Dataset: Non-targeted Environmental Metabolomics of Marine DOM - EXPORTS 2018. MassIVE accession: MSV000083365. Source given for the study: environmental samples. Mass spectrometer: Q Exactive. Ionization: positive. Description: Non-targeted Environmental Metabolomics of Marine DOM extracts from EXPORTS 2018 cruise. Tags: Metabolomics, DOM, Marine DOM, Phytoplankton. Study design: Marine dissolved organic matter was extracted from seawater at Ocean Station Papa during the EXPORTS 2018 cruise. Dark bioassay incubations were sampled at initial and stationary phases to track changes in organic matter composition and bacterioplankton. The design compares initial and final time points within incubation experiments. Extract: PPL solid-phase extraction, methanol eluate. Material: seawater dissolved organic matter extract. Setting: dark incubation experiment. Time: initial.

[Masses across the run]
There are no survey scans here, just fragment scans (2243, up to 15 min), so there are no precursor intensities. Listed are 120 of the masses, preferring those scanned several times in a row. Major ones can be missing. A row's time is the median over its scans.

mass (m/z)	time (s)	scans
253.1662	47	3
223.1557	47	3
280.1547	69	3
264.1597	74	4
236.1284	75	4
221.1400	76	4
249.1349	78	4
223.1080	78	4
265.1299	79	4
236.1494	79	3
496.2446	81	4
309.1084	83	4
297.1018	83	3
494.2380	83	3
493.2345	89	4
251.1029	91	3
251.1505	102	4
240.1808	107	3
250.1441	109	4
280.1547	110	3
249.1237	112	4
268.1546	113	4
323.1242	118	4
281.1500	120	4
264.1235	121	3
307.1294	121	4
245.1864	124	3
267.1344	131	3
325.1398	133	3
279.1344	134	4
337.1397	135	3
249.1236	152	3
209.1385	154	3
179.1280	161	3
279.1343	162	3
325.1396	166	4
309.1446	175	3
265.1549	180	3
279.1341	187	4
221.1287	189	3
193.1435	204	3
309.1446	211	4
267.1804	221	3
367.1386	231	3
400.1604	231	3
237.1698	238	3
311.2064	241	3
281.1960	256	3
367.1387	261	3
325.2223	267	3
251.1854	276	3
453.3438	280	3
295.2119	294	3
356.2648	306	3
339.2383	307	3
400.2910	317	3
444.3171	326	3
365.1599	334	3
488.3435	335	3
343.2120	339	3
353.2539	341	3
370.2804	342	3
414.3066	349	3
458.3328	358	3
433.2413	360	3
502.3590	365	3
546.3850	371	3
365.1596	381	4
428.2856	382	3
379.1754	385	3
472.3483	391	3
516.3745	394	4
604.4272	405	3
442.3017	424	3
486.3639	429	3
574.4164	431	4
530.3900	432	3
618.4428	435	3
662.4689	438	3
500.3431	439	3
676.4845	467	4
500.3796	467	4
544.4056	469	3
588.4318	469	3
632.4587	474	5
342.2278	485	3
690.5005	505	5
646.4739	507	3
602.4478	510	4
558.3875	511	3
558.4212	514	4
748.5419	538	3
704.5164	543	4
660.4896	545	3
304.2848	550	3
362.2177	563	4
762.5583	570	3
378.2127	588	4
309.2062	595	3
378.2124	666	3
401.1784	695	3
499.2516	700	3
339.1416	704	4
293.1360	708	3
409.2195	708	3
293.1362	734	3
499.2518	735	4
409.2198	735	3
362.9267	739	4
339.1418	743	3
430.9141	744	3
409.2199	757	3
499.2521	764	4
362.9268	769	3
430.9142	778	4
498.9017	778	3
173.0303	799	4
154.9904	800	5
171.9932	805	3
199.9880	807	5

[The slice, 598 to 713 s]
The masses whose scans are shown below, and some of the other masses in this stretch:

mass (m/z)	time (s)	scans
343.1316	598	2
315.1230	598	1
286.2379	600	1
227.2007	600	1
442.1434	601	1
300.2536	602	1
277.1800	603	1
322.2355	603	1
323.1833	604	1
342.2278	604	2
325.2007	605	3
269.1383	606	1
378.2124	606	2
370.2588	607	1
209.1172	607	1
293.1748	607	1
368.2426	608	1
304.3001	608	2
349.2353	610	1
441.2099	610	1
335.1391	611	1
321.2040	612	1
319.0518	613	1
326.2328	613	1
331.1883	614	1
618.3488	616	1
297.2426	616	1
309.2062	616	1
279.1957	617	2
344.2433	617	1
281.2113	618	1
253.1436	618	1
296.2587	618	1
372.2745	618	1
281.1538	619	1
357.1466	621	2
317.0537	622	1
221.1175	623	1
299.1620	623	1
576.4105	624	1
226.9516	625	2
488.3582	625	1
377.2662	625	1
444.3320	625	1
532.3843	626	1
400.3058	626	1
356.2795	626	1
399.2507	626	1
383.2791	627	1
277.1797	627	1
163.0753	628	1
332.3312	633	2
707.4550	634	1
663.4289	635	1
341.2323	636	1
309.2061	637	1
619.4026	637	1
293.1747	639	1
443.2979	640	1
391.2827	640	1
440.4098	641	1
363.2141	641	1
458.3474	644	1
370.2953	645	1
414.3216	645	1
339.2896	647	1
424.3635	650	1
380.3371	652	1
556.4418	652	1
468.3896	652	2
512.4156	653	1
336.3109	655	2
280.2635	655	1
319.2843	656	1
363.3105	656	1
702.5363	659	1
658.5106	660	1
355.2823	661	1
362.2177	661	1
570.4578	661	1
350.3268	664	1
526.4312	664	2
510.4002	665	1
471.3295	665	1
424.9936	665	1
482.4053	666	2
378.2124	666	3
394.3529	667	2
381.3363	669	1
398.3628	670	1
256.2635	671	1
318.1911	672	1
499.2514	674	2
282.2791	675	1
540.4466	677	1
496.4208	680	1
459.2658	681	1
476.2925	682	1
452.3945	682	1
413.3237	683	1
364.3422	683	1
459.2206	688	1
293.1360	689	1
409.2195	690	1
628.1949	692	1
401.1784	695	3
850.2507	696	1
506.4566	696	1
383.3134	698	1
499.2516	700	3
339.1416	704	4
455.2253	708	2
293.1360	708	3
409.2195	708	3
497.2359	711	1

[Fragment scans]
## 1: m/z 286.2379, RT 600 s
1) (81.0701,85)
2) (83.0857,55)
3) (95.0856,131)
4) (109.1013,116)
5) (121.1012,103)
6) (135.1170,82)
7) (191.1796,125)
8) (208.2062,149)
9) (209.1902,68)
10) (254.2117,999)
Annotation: C16H32NO3+; most likely C16H31NO3 as [M+H]+. No structure assigned.
Peak assignments: m/z 254.2117 C15H28NO2+ (CH4O lost); m/z 209.1902 C14H25O+ (C2H7NO2 lost); m/z 208.2062 C14H26N+ (C2H6O3 lost); m/z 191.1796 C14H23+; m/z 135.1170 C10H15+; m/z 121.1012 C9H13+; m/z 109.1013 C8H13+ (C8H19NO3 lost); m/z 95.0856 C7H11+ (C9H21NO3 lost); m/z 83.0857 C6H11+; m/z 81.0701 C6H9+

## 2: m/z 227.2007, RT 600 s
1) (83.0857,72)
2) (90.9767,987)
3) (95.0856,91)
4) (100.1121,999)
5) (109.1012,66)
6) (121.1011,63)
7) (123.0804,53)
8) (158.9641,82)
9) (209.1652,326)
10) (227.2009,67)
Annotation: Composition C14H27O2+; not identified further. A better scan would help confirm this. Much of the strong signal is not assigned to this ion.

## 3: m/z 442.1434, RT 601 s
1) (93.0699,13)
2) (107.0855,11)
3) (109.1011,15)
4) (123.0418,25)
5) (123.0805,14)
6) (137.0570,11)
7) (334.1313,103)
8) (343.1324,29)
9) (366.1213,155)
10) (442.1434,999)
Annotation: Small ions: 123.0805 C8H11O+, 109.1011 C8H13+, 107.0855 C8H11+, 93.0699 C7H9+.

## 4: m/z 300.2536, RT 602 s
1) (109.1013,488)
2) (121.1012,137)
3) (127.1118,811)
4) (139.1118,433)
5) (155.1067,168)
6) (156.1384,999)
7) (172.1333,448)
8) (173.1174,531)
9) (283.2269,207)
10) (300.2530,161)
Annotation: Composition C17H34NO3+; not identified further.
Peak assignments: m/z 300.2530 precursor; m/z 283.2269 C17H31O3+ (NH3 lost); m/z 173.1174 C9H17O3+ (C8H17N lost); m/z 172.1333 C9H18NO2+ (C8H16O lost); m/z 156.1384 C9H18NO+ (C8H16O2 lost); m/z 155.1067 C9H15O2+ (C8H19NO lost); m/z 139.1118 C9H15O+ (C8H19NO2 lost); m/z 127.1118 C8H15O+ (C9H19NO2 lost); m/z 121.1012 C9H13+; m/z 109.1013 C8H13+ (C9H21NO3 lost)

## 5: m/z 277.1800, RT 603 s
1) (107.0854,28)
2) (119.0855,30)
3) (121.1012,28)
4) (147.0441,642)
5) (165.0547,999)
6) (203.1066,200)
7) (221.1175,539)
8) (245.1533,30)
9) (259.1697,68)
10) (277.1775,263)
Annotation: Composition C17H25O3+; not identified further.
Peak assignments: m/z 277.1775 precursor; m/z 259.1697 C17H23O2+ (H2O lost); m/z 221.1175 C13H17O3+ (C4H8 lost); m/z 203.1066 C13H15O2+ (C4H10O lost); m/z 165.0547 C9H9O3+ (C8H16 lost); m/z 147.0441 C9H7O2+ (C8H18O lost)

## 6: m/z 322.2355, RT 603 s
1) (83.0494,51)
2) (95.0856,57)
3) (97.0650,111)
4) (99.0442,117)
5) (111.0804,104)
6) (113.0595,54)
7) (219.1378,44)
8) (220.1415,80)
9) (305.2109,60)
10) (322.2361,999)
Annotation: Composition C17H33NNaO3+; not identified further. This ion alone may not settle the call.
Peak assignments: m/z 322.2361 precursor; m/z 113.0595 C6H9O2+; m/z 111.0804 C7H11O+; m/z 99.0442 C5H7O2+; m/z 97.0650 C6H9O+; m/z 95.0856 C7H11+; m/z 83.0494 C5H7O+

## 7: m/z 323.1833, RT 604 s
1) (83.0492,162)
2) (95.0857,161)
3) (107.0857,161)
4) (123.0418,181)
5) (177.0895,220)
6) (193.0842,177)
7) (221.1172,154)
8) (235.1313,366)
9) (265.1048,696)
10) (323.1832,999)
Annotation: Composition C16H28NaO5+; not identified further. This ion alone may not settle the call.
Peak assignments: m/z 323.1832 precursor; m/z 265.1048 C12H18NaO5+ (C4H10 lost); m/z 235.1313 C12H20NaO3+ (C4H8O2 lost); m/z 221.1172 C13H17O3+; m/z 193.0842 C9H14NaO3+ (C7H14O2 lost); m/z 177.0895 C9H14NaO2+ (C7H14O3 lost); m/z 123.0418 C5H8NaO2+; m/z 107.0857 C8H11+; m/z 95.0857 C7H11+; m/z 83.0492 C5H7O+

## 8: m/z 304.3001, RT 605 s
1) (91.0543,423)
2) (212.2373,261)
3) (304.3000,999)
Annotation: Benzododecinium, CCCCCCCCCCCC[N+](C)(C)Cc1ccccc1 or a close isomer (C21H38N, [M]+). Class: Benzene and substituted derivatives.
Peak assignments: m/z 304.3000 precursor; m/z 212.2373 C14H30N+ (C7H8 lost); m/z 91.0543 C7H7+

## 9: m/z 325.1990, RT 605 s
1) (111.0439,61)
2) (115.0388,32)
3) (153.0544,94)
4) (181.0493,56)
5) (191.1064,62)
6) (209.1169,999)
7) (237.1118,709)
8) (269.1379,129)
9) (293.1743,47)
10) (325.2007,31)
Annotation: Composition C16H30NaO5+; not identified further. A better scan would help confirm this. Much of the strong signal is not assigned to this ion.

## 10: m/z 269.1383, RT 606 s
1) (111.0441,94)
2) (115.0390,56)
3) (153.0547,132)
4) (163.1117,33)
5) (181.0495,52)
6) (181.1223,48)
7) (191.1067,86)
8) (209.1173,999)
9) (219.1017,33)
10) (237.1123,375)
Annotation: Composition C14H21O5+; not identified further.
Peak assignments: m/z 237.1123 C13H17O4+ (CH4O lost); m/z 209.1173 C12H17O3+ (C2H4O2 lost); m/z 191.1067 C12H15O2+ (C2H6O3 lost); m/z 181.1223 C11H17O2+ (C3H4O3 lost); m/z 181.0495 C9H9O4+ (C5H12O lost); m/z 153.0547 C8H9O3+ (C6H12O2 lost); m/z 115.0390 C5H7O3+ (C9H14O2 lost); m/z 111.0441 C6H7O2+ (C8H14O3 lost)

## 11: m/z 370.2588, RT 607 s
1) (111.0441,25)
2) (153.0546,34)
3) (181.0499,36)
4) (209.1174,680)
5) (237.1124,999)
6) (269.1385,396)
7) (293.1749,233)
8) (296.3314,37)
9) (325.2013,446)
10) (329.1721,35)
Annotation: Ion formula probably C20H36NO5+.
Peak assignments: m/z 325.2013 C18H29O5+ (C2H7N lost); m/z 293.1749 C17H25O4+; m/z 269.1385 C14H21O5+ (C6H15N lost); m/z 209.1174 C12H17O3+ (C8H19NO2 lost)

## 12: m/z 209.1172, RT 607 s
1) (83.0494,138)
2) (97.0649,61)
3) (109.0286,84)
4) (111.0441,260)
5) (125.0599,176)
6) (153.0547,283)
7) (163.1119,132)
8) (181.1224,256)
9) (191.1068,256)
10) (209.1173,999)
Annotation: Composition C12H17O3+; not identified further.
Peak assignments: m/z 209.1173 precursor; m/z 191.1068 C12H15O2+ (H2O lost); m/z 181.1224 C11H17O2+ (CO lost); m/z 163.1119 C11H15O+ (CH2O2 lost); m/z 153.0547 C8H9O3+ (C4H8 lost); m/z 125.0599 C7H9O2+ (C5H8O lost); m/z 111.0441 C6H7O2+ (C6H10O lost); m/z 109.0286 C6H5O2+ (C6H12O lost); m/z 97.0649 C6H9O+ (C6H8O2 lost); m/z 83.0494 C5H7O+ (C7H10O2 lost)

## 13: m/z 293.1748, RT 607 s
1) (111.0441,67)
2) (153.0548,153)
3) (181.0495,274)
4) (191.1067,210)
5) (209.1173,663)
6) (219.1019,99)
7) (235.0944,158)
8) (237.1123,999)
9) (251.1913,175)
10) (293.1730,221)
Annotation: C17H25O4+; most likely C17H24O4 as [M+H]+. No structure assigned.
Peak assignments: m/z 293.1730 precursor; m/z 237.1123 C13H17O4+ (C4H8 lost); m/z 219.1019 C13H15O3+ (C4H10O lost); m/z 209.1173 C12H17O3+ (C5H8O lost); m/z 191.1067 C12H15O2+ (C5H10O2 lost); m/z 181.0495 C9H9O4+ (C8H16 lost); m/z 153.0548 C8H9O3+ (C9H16O lost); m/z 111.0441 C6H7O2+ (C11H18O2 lost)

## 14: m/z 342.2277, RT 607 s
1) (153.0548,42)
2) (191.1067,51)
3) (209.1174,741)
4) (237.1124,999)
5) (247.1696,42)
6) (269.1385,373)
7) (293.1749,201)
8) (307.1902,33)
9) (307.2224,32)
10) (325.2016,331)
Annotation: C18H32NO5+; most likely C18H28O5 as [M+NH4]+. No structure assigned.
Peak assignments: m/z 325.2016 C18H29O5+ (NH3 lost); m/z 293.1749 C17H25O4+; m/z 269.1385 C14H21O5+ (C4H11N lost); m/z 247.1696 C16H23O2+; m/z 209.1174 C12H17O3+ (C6H15NO2 lost); m/z 153.0548 C8H9O3+ (C10H23NO2 lost)

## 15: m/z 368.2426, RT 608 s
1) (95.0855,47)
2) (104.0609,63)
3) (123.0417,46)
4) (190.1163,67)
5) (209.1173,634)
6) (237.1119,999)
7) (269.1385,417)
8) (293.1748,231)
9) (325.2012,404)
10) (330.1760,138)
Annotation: Ion formula probably C20H34NO5+.
Peak assignments: m/z 325.2012 C18H29O5+ (C2H5N lost); m/z 293.1748 C17H25O4+ (C3H9NO lost); m/z 269.1385 C14H21O5+ (C6H13N lost); m/z 237.1119 C13H17O4+ (C7H17NO lost); m/z 209.1173 C12H17O3+ (C8H17NO2 lost); m/z 95.0855 C7H11+

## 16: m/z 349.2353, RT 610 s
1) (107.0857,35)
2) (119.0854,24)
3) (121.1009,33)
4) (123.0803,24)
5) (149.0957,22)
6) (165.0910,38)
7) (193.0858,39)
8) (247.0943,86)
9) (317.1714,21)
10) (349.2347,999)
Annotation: C19H34NaO4+; most likely C19H34O4 as [M+Na]+. No structure assigned. This ion alone may not settle the call.
Peak assignments: m/z 349.2347 precursor; m/z 165.0910 C10H13O2+; m/z 149.0957 C10H13O+; m/z 123.0803 C8H11O+; m/z 121.1009 C9H13+; m/z 119.0854 C9H11+; m/z 107.0857 C8H11+

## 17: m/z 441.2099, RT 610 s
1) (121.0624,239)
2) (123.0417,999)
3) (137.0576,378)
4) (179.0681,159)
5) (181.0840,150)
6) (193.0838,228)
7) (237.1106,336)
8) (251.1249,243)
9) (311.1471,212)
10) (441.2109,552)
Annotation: C20H34NaO9+; most likely C20H34O9 as [M+Na]+. No structure assigned.
Peak assignments: m/z 441.2109 precursor; m/z 311.1471 C14H24NaO6+ (C6H10O3 lost); m/z 251.1249 C12H20NaO4+ (C8H14O5 lost); m/z 237.1106 C11H18NaO4+; m/z 193.0838 C9H14NaO3+; m/z 181.0840 C8H14NaO3+; m/z 179.0681 C8H12NaO3+; m/z 137.0576 C6H10NaO2+; m/z 123.0417 C5H8NaO2+; m/z 121.0624 C6H10NaO+

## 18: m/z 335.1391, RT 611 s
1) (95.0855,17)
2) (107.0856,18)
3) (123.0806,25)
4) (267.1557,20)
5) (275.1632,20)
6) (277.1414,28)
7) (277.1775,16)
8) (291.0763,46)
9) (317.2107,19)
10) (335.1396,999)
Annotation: Small ions: 123.0806 C8H11O+, 107.0856 C8H11+, 95.0855 C7H11+.

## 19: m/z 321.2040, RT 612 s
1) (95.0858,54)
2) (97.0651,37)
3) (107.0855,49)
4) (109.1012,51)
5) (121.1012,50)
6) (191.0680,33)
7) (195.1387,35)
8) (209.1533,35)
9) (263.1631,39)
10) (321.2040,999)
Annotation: Ion formula probably C17H30NaO4+. This ion alone may not settle the call.
Peak assignments: m/z 321.2040 precursor; m/z 209.1533 C13H21O2+ (C4H9NaO2 lost); m/z 195.1387 C12H19O2+ (C5H11NaO2 lost); m/z 191.0680 C9H12NaO3+ (C8H18O lost); m/z 121.1012 C9H13+; m/z 109.1012 C8H13+; m/z 107.0855 C8H11+; m/z 97.0651 C6H9O+; m/z 95.0858 C7H11+

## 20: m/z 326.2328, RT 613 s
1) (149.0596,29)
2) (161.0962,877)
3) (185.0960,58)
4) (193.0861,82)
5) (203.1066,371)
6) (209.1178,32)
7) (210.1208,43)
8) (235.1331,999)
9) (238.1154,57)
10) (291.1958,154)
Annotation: C18H32NO4+; most likely C18H28O4 as [M+NH4]+. No structure assigned. Much of the strong signal is not assigned to this ion.

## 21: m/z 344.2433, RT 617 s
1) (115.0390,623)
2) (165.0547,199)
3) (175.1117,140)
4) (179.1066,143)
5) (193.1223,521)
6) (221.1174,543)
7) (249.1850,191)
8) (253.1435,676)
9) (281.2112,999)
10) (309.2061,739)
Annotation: C18H34NO5+; most likely C18H30O5 as [M+NH4]+. No structure assigned.
Peak assignments: m/z 309.2061 C18H29O4+ (H2O + NH3 lost); m/z 281.2112 C17H29O3+ (CH5NO2 lost); m/z 249.1850 C16H25O2+; m/z 179.1066 C11H15O2+; m/z 175.1117 C12H15O+; m/z 165.0547 C9H9O3+; m/z 115.0390 C5H7O3+

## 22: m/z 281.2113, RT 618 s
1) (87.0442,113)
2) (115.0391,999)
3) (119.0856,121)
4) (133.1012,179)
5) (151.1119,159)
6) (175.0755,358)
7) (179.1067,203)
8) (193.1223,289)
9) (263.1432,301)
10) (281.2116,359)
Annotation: Composition C17H29O3+; not identified further.
Peak assignments: m/z 281.2116 precursor; m/z 193.1223 C12H17O2+ (C5H12O lost); m/z 179.1067 C11H15O2+ (C6H14O lost); m/z 151.1119 C10H15O+ (C7H14O2 lost); m/z 133.1012 C10H13+ (C7H16O3 lost); m/z 119.0856 C9H11+ (C8H18O3 lost); m/z 115.0391 C5H7O3+ (C12H22 lost); m/z 87.0442 C4H7O2+ (C13H22O lost)

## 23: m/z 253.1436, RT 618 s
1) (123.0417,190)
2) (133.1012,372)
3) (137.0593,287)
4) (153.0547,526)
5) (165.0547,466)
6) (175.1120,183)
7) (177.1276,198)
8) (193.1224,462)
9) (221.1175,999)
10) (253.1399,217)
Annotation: Composition C14H21O4+; not identified further.
Peak assignments: m/z 221.1175 C13H17O3+ (CH4O lost); m/z 193.1224 C12H17O2+ (C2H4O2 lost); m/z 177.1276 C12H17O+ (C2H4O3 lost); m/z 175.1120 C12H15O+ (C2H6O3 lost); m/z 165.0547 C9H9O3+ (C5H12O lost); m/z 153.0547 C8H9O3+ (C6H12O lost); m/z 137.0593 C8H9O2+ (C6H12O2 lost); m/z 133.1012 C10H13+ (C4H8O4 lost)

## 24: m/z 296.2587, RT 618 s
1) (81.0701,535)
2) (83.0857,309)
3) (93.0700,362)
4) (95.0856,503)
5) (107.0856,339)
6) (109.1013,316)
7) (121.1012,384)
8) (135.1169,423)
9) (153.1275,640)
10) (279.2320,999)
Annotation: Composition C18H34NO2+; not identified further.
Peak assignments: m/z 279.2320 C18H31O2+ (NH3 lost); m/z 153.1275 C10H17O+ (C8H17NO lost); m/z 135.1169 C10H15+ (C8H19NO2 lost); m/z 121.1012 C9H13+ (C9H21NO2 lost); m/z 109.1013 C8H13+ (C10H21NO2 lost); m/z 107.0856 C8H11+ (C10H23NO2 lost); m/z 95.0856 C7H11+; m/z 93.0700 C7H9+; m/z 83.0857 C6H11+; m/z 81.0701 C6H9+

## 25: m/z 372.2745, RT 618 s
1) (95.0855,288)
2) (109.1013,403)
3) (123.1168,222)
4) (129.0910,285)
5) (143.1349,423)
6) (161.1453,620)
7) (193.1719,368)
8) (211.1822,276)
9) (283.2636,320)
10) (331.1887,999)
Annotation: C20H38NO5+; most likely C20H34O5 as [M+NH4]+. No structure assigned.
Peak assignments: m/z 283.2636 C18H35O2+ (C2H3NO3 lost); m/z 129.0910 C7H13O2+; m/z 123.1168 C9H15+; m/z 109.1013 C8H13+; m/z 95.0855 C7H11+

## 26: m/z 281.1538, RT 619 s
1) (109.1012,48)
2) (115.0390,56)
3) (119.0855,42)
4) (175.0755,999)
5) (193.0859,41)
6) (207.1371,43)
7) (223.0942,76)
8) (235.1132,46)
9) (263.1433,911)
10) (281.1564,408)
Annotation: Composition C19H21O2+; not identified further.
Peak assignments: m/z 281.1564 precursor; m/z 263.1433 C19H19O+ (H2O lost); m/z 175.0755 C11H11O2+ (C8H10 lost); m/z 119.0855 C9H11+ (C10H10O2 lost); m/z 109.1012 C8H13+ (C11H8O2 lost)

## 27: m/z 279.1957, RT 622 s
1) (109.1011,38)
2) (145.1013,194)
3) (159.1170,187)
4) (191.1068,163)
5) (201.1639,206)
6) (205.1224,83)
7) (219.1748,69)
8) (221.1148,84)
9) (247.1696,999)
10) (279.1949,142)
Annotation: Composition C17H27O3+; not identified further.
Peak assignments: m/z 279.1949 precursor; m/z 247.1696 C16H23O2+ (CH4O lost); m/z 219.1748 C15H23O+ (C2H4O2 lost); m/z 205.1224 C13H17O2+ (C4H10O lost); m/z 201.1639 C15H21+ (C2H6O3 lost); m/z 191.1068 C12H15O2+ (C5H12O lost); m/z 159.1170 C12H15+ (C5H12O3 lost); m/z 145.1013 C11H13+ (C6H14O3 lost)

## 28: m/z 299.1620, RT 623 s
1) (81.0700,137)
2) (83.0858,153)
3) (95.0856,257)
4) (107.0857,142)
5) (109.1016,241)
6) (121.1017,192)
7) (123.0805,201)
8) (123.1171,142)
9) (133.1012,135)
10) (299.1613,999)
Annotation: Ion formula probably C17H24NaO3+.
Peak assignments: m/z 299.1613 precursor; m/z 133.1012 C10H13+ (C7H11NaO3 lost); m/z 123.1171 C9H15+ (C8H9NaO3 lost); m/z 123.0805 C8H11O+ (C9H13NaO2 lost); m/z 121.1017 C9H13+ (C8H11NaO3 lost); m/z 109.1016 C8H13+ (C9H11NaO3 lost); m/z 107.0857 C8H11+ (C9H13NaO3 lost); m/z 95.0856 C7H11+; m/z 83.0858 C6H11+; m/z 81.0700 C6H9+

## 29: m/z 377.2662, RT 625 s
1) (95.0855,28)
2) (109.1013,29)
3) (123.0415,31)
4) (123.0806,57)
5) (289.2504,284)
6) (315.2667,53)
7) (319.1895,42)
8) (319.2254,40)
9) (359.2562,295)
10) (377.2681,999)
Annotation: C21H38NaO4+; most likely C21H38O4 as [M+Na]+. No structure assigned.
Candidates for C21H38O4 [M+Na]+, with the chance of each: Rioprostil, CCCCC(C)(O)CC=CC1C(O)CC(=O)C1CCCCCCCO, p=12%; CCCCC(CC)CC(C)=CC1(CC)CC(CC)C(CC(=O)O)OO1, p=6%; other, p=82%
Peak assignments: m/z 377.2681 precursor; m/z 359.2562 C21H36NaO3+ (H2O lost); m/z 319.2254 C18H32NaO3+ (C3H6O lost); m/z 315.2667 C20H36NaO+ (CH2O3 lost); m/z 289.2504 C18H34NaO+ (C3H4O3 lost); m/z 123.0806 C8H11O+; m/z 123.0415 C5H8NaO2+; m/z 109.1013 C8H13+; m/z 95.0855 C7H11+

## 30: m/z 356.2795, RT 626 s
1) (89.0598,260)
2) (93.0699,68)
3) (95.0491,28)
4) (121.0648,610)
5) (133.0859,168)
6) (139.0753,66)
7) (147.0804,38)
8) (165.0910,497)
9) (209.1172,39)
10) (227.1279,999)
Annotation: Composition C20H38NO4+; not identified further. Class: Benzene and substituted derivatives.
Peak assignments: m/z 227.1279 C12H19O4+ (C8H19N lost); m/z 165.0910 C10H13O2+; m/z 139.0753 C8H11O2+; m/z 121.0648 C8H9O+; m/z 93.0699 C7H9+

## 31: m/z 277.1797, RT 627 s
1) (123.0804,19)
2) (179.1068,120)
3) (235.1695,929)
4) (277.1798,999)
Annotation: Composition C17H25O3+; not identified further.
Peak assignments: m/z 277.1798 precursor; m/z 235.1695 C15H23O2+ (C2H2O lost); m/z 179.1068 C11H15O2+ (C6H10O lost)

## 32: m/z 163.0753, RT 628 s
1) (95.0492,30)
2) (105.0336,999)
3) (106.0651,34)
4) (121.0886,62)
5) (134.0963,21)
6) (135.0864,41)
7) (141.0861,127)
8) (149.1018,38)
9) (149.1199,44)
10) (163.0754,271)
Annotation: C10H11O2+; most likely C10H10O2 as [M+H]+. No structure assigned.
Candidates for C10H10O2 [M+H]+, with the chance of each: Allyl benzoate, C=CCOC(=O)c1ccccc1, p=39%; Benzoylacetone, CC(=O)CC(=O)c1ccccc1, p=18%; 1-(7-methoxycyclohepta-1,3,4,6-tetraen-1-yl)ethanone, COC1=CC=C=CC=C1C(C)=O, p=13%; other, p=30%
Peak assignments: m/z 163.0754 precursor; m/z 105.0336 C7H5O+ (C3H6O lost)

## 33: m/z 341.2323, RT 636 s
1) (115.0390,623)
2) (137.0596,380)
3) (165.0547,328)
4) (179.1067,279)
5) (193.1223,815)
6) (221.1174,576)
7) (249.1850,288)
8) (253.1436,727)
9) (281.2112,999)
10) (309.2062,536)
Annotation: C19H33O5+; most likely C19H32O5 as [M+H]+. No structure assigned.
Peak assignments: m/z 309.2062 C18H29O4+ (CH4O lost); m/z 281.2112 C17H29O3+ (C2H4O2 lost); m/z 253.1436 C14H21O4+ (C5H12O lost); m/z 249.1850 C16H25O2+ (C3H8O3 lost); m/z 193.1223 C12H17O2+ (C7H16O3 lost); m/z 179.1067 C11H15O2+ (C8H18O3 lost); m/z 165.0547 C9H9O3+; m/z 137.0596 C8H9O2+; m/z 115.0390 C5H7O3+

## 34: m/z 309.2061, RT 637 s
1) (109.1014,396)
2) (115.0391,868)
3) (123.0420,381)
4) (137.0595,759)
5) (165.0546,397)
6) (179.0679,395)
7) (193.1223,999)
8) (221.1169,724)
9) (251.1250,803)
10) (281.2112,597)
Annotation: Composition C18H29O4+; not identified further.
Peak assignments: m/z 281.2112 C17H29O3+ (CO lost); m/z 221.1169 C13H17O3+ (C5H12O lost); m/z 193.1223 C12H17O2+ (C6H12O2 lost); m/z 165.0546 C9H9O3+ (C9H20O lost); m/z 137.0595 C8H9O2+ (C10H20O2 lost); m/z 115.0391 C5H7O3+ (C13H22O lost); m/z 109.1014 C8H13+

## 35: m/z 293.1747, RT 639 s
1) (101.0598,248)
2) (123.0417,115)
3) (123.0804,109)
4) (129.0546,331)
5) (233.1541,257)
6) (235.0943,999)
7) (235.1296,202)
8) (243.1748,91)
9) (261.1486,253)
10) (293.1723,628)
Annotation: Ion formula probably C17H25O4+.

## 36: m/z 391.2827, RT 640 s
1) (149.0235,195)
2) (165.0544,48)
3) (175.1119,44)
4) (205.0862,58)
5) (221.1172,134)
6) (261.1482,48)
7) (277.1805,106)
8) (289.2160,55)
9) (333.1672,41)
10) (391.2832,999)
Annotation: Ion formula probably C22H40NaO4+. A better scan would help confirm this.

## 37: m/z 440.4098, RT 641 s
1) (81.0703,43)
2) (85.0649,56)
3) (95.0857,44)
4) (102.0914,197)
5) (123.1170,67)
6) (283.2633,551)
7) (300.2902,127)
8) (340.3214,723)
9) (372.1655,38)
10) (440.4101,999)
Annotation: C27H54NO3+; most likely C27H53NO3 as [M+H]+. No structure assigned.
Candidates for C27H53NO3 [M+H]+, with the chance of each: CCCCCCCCCCCCCCCC(=O)OCCN1C(C)(C)CC(O)CC1(C)C (in silico), p=20%; other, p=80%
Peak assignments: m/z 440.4101 precursor; m/z 340.3214 C21H42NO2+ (C6H12O lost); m/z 300.2902 C18H38NO2+ (C9H16O lost); m/z 283.2633 C18H35O2+ (C9H19NO lost); m/z 123.1170 C9H15+; m/z 102.0914 C5H12NO+; m/z 95.0857 C7H11+; m/z 85.0649 C5H9O+; m/z 81.0703 C6H9+

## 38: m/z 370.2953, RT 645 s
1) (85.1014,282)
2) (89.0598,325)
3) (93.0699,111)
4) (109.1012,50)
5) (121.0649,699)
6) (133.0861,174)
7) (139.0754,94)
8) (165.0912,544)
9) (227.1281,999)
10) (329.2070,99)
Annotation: C21H40NO4+; most likely C21H36O4 as [M+NH4]+. No structure assigned. Class: Phenol ethers.
Candidates for C21H36O4 [M+NH4]+, with the chance of each: CCCCCCC(C)(C)c1ccc(OCCOCCOCCO)cc1, p=29%; other, p=71%
Peak assignments: m/z 227.1281 C12H19O4+ (C9H21N lost); m/z 165.0912 C10H13O2+; m/z 139.0754 C8H11O2+; m/z 121.0649 C8H9O+; m/z 109.1012 C8H13+; m/z 93.0699 C7H9+; m/z 85.1014 C6H13+

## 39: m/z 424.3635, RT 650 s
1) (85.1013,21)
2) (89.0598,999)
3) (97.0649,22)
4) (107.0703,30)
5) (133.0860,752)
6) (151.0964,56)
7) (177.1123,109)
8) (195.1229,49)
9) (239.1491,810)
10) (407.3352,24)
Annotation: Likely Laureth-5, CCCCCCCCCCCCOCCOCCOCCOCCOCCO or a close isomer (C22H46O6, [M+NH4]+). Class: Organooxygen compounds.
Peak assignments: m/z 239.1491 C10H23O6+ (C12H27N lost); m/z 195.1229 C8H19O5+; m/z 151.0964 C6H15O4+

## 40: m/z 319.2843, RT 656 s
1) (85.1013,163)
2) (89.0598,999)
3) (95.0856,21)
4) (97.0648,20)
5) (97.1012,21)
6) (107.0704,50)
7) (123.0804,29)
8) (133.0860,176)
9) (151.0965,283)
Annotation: Formula C18H38O4, ion [M+H]+. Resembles Triethylene Glycol Monododecyl Ether (CCCCCCCCCCCCOCCOCCOCCO) but not peak for peak; possibly an isomer. Branching and double-bond position are not determined by this spectrum.
Peak assignments: m/z 151.0965 C6H15O4+ (C12H24 lost); m/z 107.0704 C4H11O3+; m/z 97.1012 C7H13+; m/z 85.1013 C6H13+

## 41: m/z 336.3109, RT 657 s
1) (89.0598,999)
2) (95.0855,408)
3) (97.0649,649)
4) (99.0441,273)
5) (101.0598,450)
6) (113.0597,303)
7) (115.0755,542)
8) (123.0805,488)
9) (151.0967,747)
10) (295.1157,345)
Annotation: Comes out with scan 40, and the two masses fit one molecule, C18H38O4, as [M+H]+ there and [M+NH4]+ here. Likely Triethylene Glycol Monododecyl Ether, CCCCCCCCCCCCOCCOCCOCCO or a close isomer (C18H38O4, [M+NH4]+).
Candidates for C18H38O4 [M+NH4]+, with the chance of each: Triethylene Glycol Monododecyl Ether, CCCCCCCCCCCCOCCOCCOCCO, p=35%; other, p=65%
Peak assignments: m/z 151.0967 C6H15O4+ (C12H27N lost); m/z 123.0805 C8H11O+; m/z 115.0755 C6H11O2+; m/z 113.0597 C6H9O2+; m/z 101.0598 C5H9O2+; m/z 99.0441 C5H7O2+; m/z 97.0649 C6H9O+; m/z 95.0855 C7H11+

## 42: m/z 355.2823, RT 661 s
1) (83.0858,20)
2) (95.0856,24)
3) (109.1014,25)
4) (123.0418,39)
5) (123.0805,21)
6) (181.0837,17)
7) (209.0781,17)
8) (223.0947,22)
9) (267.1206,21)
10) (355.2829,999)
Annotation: Tentatively 2-[2-(2-tridecoxyethoxy)ethoxy]ethanol, CCCCCCCCCCCCCOCCOCCOCCO or a related isomer (C19H40O4, [M+Na]+). Class: Organooxygen compounds. This ion alone may not settle the call.
Peak assignments: m/z 355.2829 precursor; m/z 123.0805 C8H11O+; m/z 109.1014 C8H13+; m/z 95.0856 C7H11+; m/z 83.0858 C6H11+

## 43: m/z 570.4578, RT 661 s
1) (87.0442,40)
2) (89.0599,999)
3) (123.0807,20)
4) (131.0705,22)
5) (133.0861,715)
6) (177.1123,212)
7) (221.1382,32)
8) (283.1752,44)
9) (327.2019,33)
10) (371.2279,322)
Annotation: C29H64NO9+; most likely C29H60O9 as [M+NH4]+. No structure assigned. Class: Organooxygen compounds.
Candidates for C29H60O9 [M+NH4]+, with the chance of each: CCCCCCCCCCCC(C)OCCOCCOCCOCCOCCOCCOCCOCCO, p=26%; CCCCCCCCCCCCCOCCOCCOCCOCCOCCOCCOCCOCCO, p=14%; CCCCCCCCCCC(CC)OCCOCCOCCOCCOCCOCCOCCOCCO (in silico), p=4%; CCCCCCC(CCCCCC)OCCOCCOCCOCCOCCOCCOCCOCCO (in silico), p=3%; other, p=53%
Peak assignments: m/z 371.2279 C16H35O9+ (C13H29N lost); m/z 283.1752 C12H27O7+; m/z 177.1123 C8H17O4+; m/z 133.0861 C6H13O3+; m/z 89.0599 C4H9O2+; m/z 87.0442 C4H7O2+

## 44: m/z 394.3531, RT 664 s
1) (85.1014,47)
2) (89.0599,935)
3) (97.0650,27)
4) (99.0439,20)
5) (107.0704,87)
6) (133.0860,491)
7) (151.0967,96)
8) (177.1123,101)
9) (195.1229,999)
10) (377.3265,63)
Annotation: C21H48NO5+; most likely C21H44O5 as [M+NH4]+. No structure assigned.
Candidates for C21H44O5 [M+NH4]+, with the chance of each: 2-[2-[2-(2-tridecoxyethoxy)ethoxy]ethoxy]ethanol, CCCCCCCCCCCCCOCCOCCOCCOCCO, p=13%; 2-[2-[2-(2-tridecan-7-yloxyethoxy)ethoxy]ethoxy]ethanol, CCCCCCC(CCCCCC)OCCOCCOCCOCCO, p=6%; CCCCCCCCCCCC(C)OCCOCCOCCOCCO (in silico), p=4%; other, p=77%
Peak assignments: m/z 377.3265 C21H45O5+ (NH3 lost); m/z 195.1229 C8H19O5+ (C13H29N lost); m/z 151.0967 C6H15O4+; m/z 107.0704 C4H11O3+; m/z 85.1014 C6H13+

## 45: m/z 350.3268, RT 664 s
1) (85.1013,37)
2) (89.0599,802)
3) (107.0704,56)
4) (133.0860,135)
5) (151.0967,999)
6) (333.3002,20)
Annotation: Elutes with scan 42, and together they fit one molecule, C19H40O4, as [M+Na]+ there and [M+NH4]+ here. Tentatively 2-[2-(2-tridecoxyethoxy)ethoxy]ethanol, CCCCCCCCCCCCCOCCOCCOCCO or a related isomer (C19H40O4, [M+NH4]+).
Peak assignments: m/z 151.0967 C6H15O4+ (C13H29N lost); m/z 107.0704 C4H11O3+

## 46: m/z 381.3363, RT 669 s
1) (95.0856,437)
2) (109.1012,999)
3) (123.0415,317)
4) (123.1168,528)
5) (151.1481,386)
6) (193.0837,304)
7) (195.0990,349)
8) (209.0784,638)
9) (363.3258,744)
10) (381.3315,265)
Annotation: Composition C24H45O3+; not identified further.
Peak assignments: m/z 363.3258 C24H43O2+ (H2O lost); m/z 151.1481 C11H19+; m/z 123.1168 C9H15+; m/z 109.1012 C8H13+; m/z 95.0856 C7H11+

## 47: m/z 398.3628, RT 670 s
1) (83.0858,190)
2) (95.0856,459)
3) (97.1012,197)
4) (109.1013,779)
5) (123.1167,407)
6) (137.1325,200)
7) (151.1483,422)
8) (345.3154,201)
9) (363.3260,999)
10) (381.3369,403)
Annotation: Composition C24H48NO3+; not identified further.
Peak assignments: m/z 381.3369 C24H45O3+ (NH3 lost); m/z 363.3260 C24H43O2+ (H2O + NH3 lost); m/z 345.3154 C24H41O+ (2 H2O + NH3 lost); m/z 151.1483 C11H19+; m/z 137.1325 C10H17+; m/z 123.1167 C9H15+; m/z 109.1013 C8H13+; m/z 97.1012 C7H13+; m/z 95.0856 C7H11+; m/z 83.0858 C6H11+

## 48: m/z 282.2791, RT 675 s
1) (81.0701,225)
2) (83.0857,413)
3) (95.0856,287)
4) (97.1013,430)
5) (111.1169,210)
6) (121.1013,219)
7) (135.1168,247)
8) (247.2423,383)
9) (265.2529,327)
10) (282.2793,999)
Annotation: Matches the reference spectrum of FA 18:1 amide: C18H35NO, ion [M+H]+.
Peak assignments: m/z 282.2793 precursor; m/z 265.2529 C18H33O+ (NH3 lost); m/z 247.2423 C18H31+ (H2O + NH3 lost); m/z 135.1168 C10H15+; m/z 121.1013 C9H13+; m/z 111.1169 C8H15+ (C10H21NO lost); m/z 97.1013 C7H13+ (C11H23NO lost); m/z 95.0856 C7H11+ (C11H25NO lost); m/z 83.0857 C6H11+ (C12H25NO lost); m/z 81.0701 C6H9+

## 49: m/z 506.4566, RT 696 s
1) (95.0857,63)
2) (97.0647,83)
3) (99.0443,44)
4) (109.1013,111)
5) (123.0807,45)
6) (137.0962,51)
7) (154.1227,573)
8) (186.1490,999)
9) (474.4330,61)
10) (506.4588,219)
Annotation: Composition C32H60NO3+; not identified further.
Peak assignments: m/z 506.4588 precursor; m/z 186.1490 C10H20NO2+; m/z 154.1227 C9H16NO+; m/z 137.0962 C9H13O+; m/z 123.0807 C8H11O+; m/z 109.1013 C8H13+; m/z 99.0443 C5H7O2+; m/z 97.0647 C6H9O+; m/z 95.0857 C7H11+

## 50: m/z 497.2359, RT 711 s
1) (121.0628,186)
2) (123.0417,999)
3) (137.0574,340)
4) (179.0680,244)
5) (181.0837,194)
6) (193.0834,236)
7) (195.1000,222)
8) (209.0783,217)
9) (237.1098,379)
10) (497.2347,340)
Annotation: C23H38NaO10+; most likely C23H38O10 as [M+Na]+. No structure assigned.
Peak assignments: m/z 497.2347 precursor; m/z 237.1098 C11H18NaO4+; m/z 209.0783 C9H14NaO4+; m/z 195.1000 C9H16NaO3+; m/z 193.0834 C9H14NaO3+; m/z 181.0837 C8H14NaO3+; m/z 179.0680 C8H12NaO3+; m/z 137.0574 C6H10NaO2+; m/z 123.0417 C5H8NaO2+; m/z 121.0628 C6H10NaO+

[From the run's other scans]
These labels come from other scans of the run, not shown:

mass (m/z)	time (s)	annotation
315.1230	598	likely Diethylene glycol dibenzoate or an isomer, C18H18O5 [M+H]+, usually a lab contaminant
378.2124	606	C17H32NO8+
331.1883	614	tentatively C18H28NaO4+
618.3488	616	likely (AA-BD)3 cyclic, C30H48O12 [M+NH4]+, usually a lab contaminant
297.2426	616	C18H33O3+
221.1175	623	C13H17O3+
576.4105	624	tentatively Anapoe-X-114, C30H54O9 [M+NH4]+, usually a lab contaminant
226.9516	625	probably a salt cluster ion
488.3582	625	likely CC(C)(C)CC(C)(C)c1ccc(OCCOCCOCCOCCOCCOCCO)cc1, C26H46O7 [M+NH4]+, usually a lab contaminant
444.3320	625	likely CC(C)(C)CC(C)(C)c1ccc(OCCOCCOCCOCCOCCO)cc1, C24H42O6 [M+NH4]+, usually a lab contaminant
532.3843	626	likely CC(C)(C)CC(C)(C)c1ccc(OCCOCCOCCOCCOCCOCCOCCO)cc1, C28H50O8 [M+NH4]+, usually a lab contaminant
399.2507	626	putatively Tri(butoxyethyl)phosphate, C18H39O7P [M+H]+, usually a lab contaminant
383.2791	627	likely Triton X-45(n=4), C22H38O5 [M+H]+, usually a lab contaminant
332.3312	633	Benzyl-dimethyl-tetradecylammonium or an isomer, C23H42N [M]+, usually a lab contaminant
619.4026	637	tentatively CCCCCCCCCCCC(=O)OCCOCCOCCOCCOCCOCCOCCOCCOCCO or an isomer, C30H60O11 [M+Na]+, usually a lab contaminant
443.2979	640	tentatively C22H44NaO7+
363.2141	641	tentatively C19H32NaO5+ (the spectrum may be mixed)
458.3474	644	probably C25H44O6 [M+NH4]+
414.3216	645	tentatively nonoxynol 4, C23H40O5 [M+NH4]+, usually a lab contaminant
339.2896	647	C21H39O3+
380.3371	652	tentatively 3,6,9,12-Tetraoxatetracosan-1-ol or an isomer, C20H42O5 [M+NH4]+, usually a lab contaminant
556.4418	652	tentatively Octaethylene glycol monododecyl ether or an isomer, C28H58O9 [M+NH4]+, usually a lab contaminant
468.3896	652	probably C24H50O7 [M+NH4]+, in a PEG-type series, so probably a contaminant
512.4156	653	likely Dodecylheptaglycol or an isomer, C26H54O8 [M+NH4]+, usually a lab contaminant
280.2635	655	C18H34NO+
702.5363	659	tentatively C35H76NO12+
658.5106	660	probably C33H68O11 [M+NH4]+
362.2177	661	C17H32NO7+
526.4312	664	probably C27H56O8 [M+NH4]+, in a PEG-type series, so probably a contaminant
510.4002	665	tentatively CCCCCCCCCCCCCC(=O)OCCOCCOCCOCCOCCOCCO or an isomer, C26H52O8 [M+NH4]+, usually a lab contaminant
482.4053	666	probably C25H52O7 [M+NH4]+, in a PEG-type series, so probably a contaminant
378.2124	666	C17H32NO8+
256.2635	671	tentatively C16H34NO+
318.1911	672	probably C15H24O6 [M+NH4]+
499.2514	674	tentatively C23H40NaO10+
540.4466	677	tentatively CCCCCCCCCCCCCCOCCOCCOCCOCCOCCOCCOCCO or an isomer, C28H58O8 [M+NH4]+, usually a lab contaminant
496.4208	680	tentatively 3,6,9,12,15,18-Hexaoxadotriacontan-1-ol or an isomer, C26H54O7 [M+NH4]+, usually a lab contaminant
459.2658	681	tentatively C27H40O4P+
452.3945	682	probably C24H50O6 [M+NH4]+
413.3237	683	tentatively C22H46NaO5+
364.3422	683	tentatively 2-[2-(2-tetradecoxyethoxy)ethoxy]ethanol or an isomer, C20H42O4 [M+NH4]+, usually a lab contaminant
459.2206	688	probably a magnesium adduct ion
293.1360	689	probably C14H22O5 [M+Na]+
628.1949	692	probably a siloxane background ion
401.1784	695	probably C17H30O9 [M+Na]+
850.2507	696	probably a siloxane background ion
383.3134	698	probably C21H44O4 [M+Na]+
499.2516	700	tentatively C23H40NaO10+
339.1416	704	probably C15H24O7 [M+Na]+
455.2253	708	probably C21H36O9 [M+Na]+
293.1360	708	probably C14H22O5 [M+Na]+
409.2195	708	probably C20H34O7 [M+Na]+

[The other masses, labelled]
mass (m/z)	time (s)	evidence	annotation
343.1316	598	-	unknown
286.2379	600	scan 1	probably C16H31NO3 [M+H]+
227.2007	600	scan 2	probably C14H27O2+ (the spectrum may be mixed)
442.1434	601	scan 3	unknown
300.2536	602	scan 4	C17H34NO3+
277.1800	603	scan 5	C17H25O3+
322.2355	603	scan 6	probably C17H33NNaO3+
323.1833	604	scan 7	probably C16H28NaO5+
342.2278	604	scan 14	probably C18H28O5 [M+NH4]+
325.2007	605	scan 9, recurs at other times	probably C16H30NaO5+ (the spectrum may be mixed) (perhaps background, or a peak's tail)
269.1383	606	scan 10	C14H21O5+
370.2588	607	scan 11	tentatively C20H36NO5+
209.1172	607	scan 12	C12H17O3+
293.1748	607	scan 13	probably C17H24O4 [M+H]+
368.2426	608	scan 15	tentatively C20H34NO5+
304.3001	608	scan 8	Benzododecinium or an isomer, C21H38N [M]+, usually a lab contaminant
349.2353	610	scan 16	probably C19H34O4 [M+Na]+
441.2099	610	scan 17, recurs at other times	probably C20H34O9 [M+Na]+ (perhaps background, or a peak's tail)
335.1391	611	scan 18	unknown
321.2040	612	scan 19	tentatively C17H30NaO4+
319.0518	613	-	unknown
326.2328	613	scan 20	probably C18H28O4 [M+NH4]+ (the spectrum may be mixed)
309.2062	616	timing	probably [M+H-H2O]+ of the molecule that gives 344.2433 (C18H30O5)
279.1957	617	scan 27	C17H27O3+
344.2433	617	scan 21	probably C18H30O5 [M+NH4]+
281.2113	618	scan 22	C17H29O3+
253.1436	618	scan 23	C14H21O4+
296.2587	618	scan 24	C18H34NO2+
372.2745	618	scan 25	probably C20H34O5 [M+NH4]+
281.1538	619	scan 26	C19H21O2+
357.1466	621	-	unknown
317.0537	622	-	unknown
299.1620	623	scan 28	tentatively C17H24NaO3+
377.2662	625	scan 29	probably C21H38O4 [M+Na]+
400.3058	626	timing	probably [M+NH4]+ of the molecule that gives 383.2791 (likely Triton X-45(n=4)), usually a lab contaminant
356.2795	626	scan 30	C20H38NO4+, in a PEG-type series, so probably a contaminant
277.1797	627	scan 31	C17H25O3+
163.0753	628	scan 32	probably C10H10O2 [M+H]+
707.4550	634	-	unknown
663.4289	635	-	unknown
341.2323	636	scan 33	probably C19H32O5 [M+H]+
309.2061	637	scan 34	C18H29O4+
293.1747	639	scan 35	tentatively C17H25O4+
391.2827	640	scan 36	tentatively C22H40NaO4+
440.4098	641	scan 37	probably C27H53NO3 [M+H]+
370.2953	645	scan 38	probably C21H36O4 [M+NH4]+
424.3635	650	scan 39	likely Laureth-5 or an isomer, C22H46O6 [M+NH4]+, usually a lab contaminant
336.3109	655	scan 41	likely Triethylene Glycol Monododecyl Ether or an isomer, C18H38O4 [M+NH4]+, usually a lab contaminant
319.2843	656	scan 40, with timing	probably [M+H]+ of the molecule that gives 336.3109 (likely Triethylene Glycol Monododecyl Ether or an isomer), usually a lab contaminant
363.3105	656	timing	probably [M+H]+ of the molecule that gives 380.3371 (tentatively 3,6,9,12-Tetraoxatetracosan-1-ol or an isomer), usually a lab contaminant
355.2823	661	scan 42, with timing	probably [M+Na]+ of the molecule that gives 350.3268 (tentatively 2-[2-(2-tridecoxyethoxy)ethoxy]ethanol or an isomer), usually a lab contaminant
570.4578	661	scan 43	probably C29H60O9 [M+NH4]+, in a PEG-type series, so probably a contaminant
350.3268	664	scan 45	tentatively 2-[2-(2-tridecoxyethoxy)ethoxy]ethanol or an isomer, C19H40O4 [M+NH4]+, usually a lab contaminant
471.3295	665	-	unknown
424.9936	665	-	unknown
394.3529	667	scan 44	probably C21H44O5 [M+NH4]+, in a PEG-type series, so probably a contaminant
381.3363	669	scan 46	C24H45O3+
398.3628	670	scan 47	C24H48NO3+
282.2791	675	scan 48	putatively FA 18:1 amide, C18H35NO [M+H]+, usually a lab contaminant
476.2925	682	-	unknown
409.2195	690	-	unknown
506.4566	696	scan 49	C32H60NO3+
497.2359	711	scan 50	probably C23H38O10 [M+Na]+

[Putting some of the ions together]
- At 617 s, 2 masses probably come from one molecule, C18H30O5: 344.2433 [M+NH4]+ and 309.2062 [M+H-H2O]+.
- At 627 s, 2 masses probably come from one molecule, likely Triton X-45(n=4) (C22H38O5), usually a lab contaminant: 383.2791 [M+H]+ and 400.3058 [M+NH4]+.
- At 652 s, 2 masses probably come from one molecule, tentatively 3,6,9,12-Tetraoxatetracosan-1-ol or an isomer (C20H42O5), usually a lab contaminant: 380.3371 [M+NH4]+ and 363.3105 [M+H]+.
- At 655 s, 2 masses probably come from one molecule, likely Triethylene Glycol Monododecyl Ether or an isomer (C18H38O4), usually a lab contaminant: 336.3109 [M+NH4]+ and 319.2843 [M+H]+.
- At 664 s, 2 masses probably come from one molecule, tentatively 2-[2-(2-tridecoxyethoxy)ethoxy]ethanol or an isomer (C19H40O4), usually a lab contaminant: 350.3268 [M+NH4]+ and 355.2823 [M+Na]+.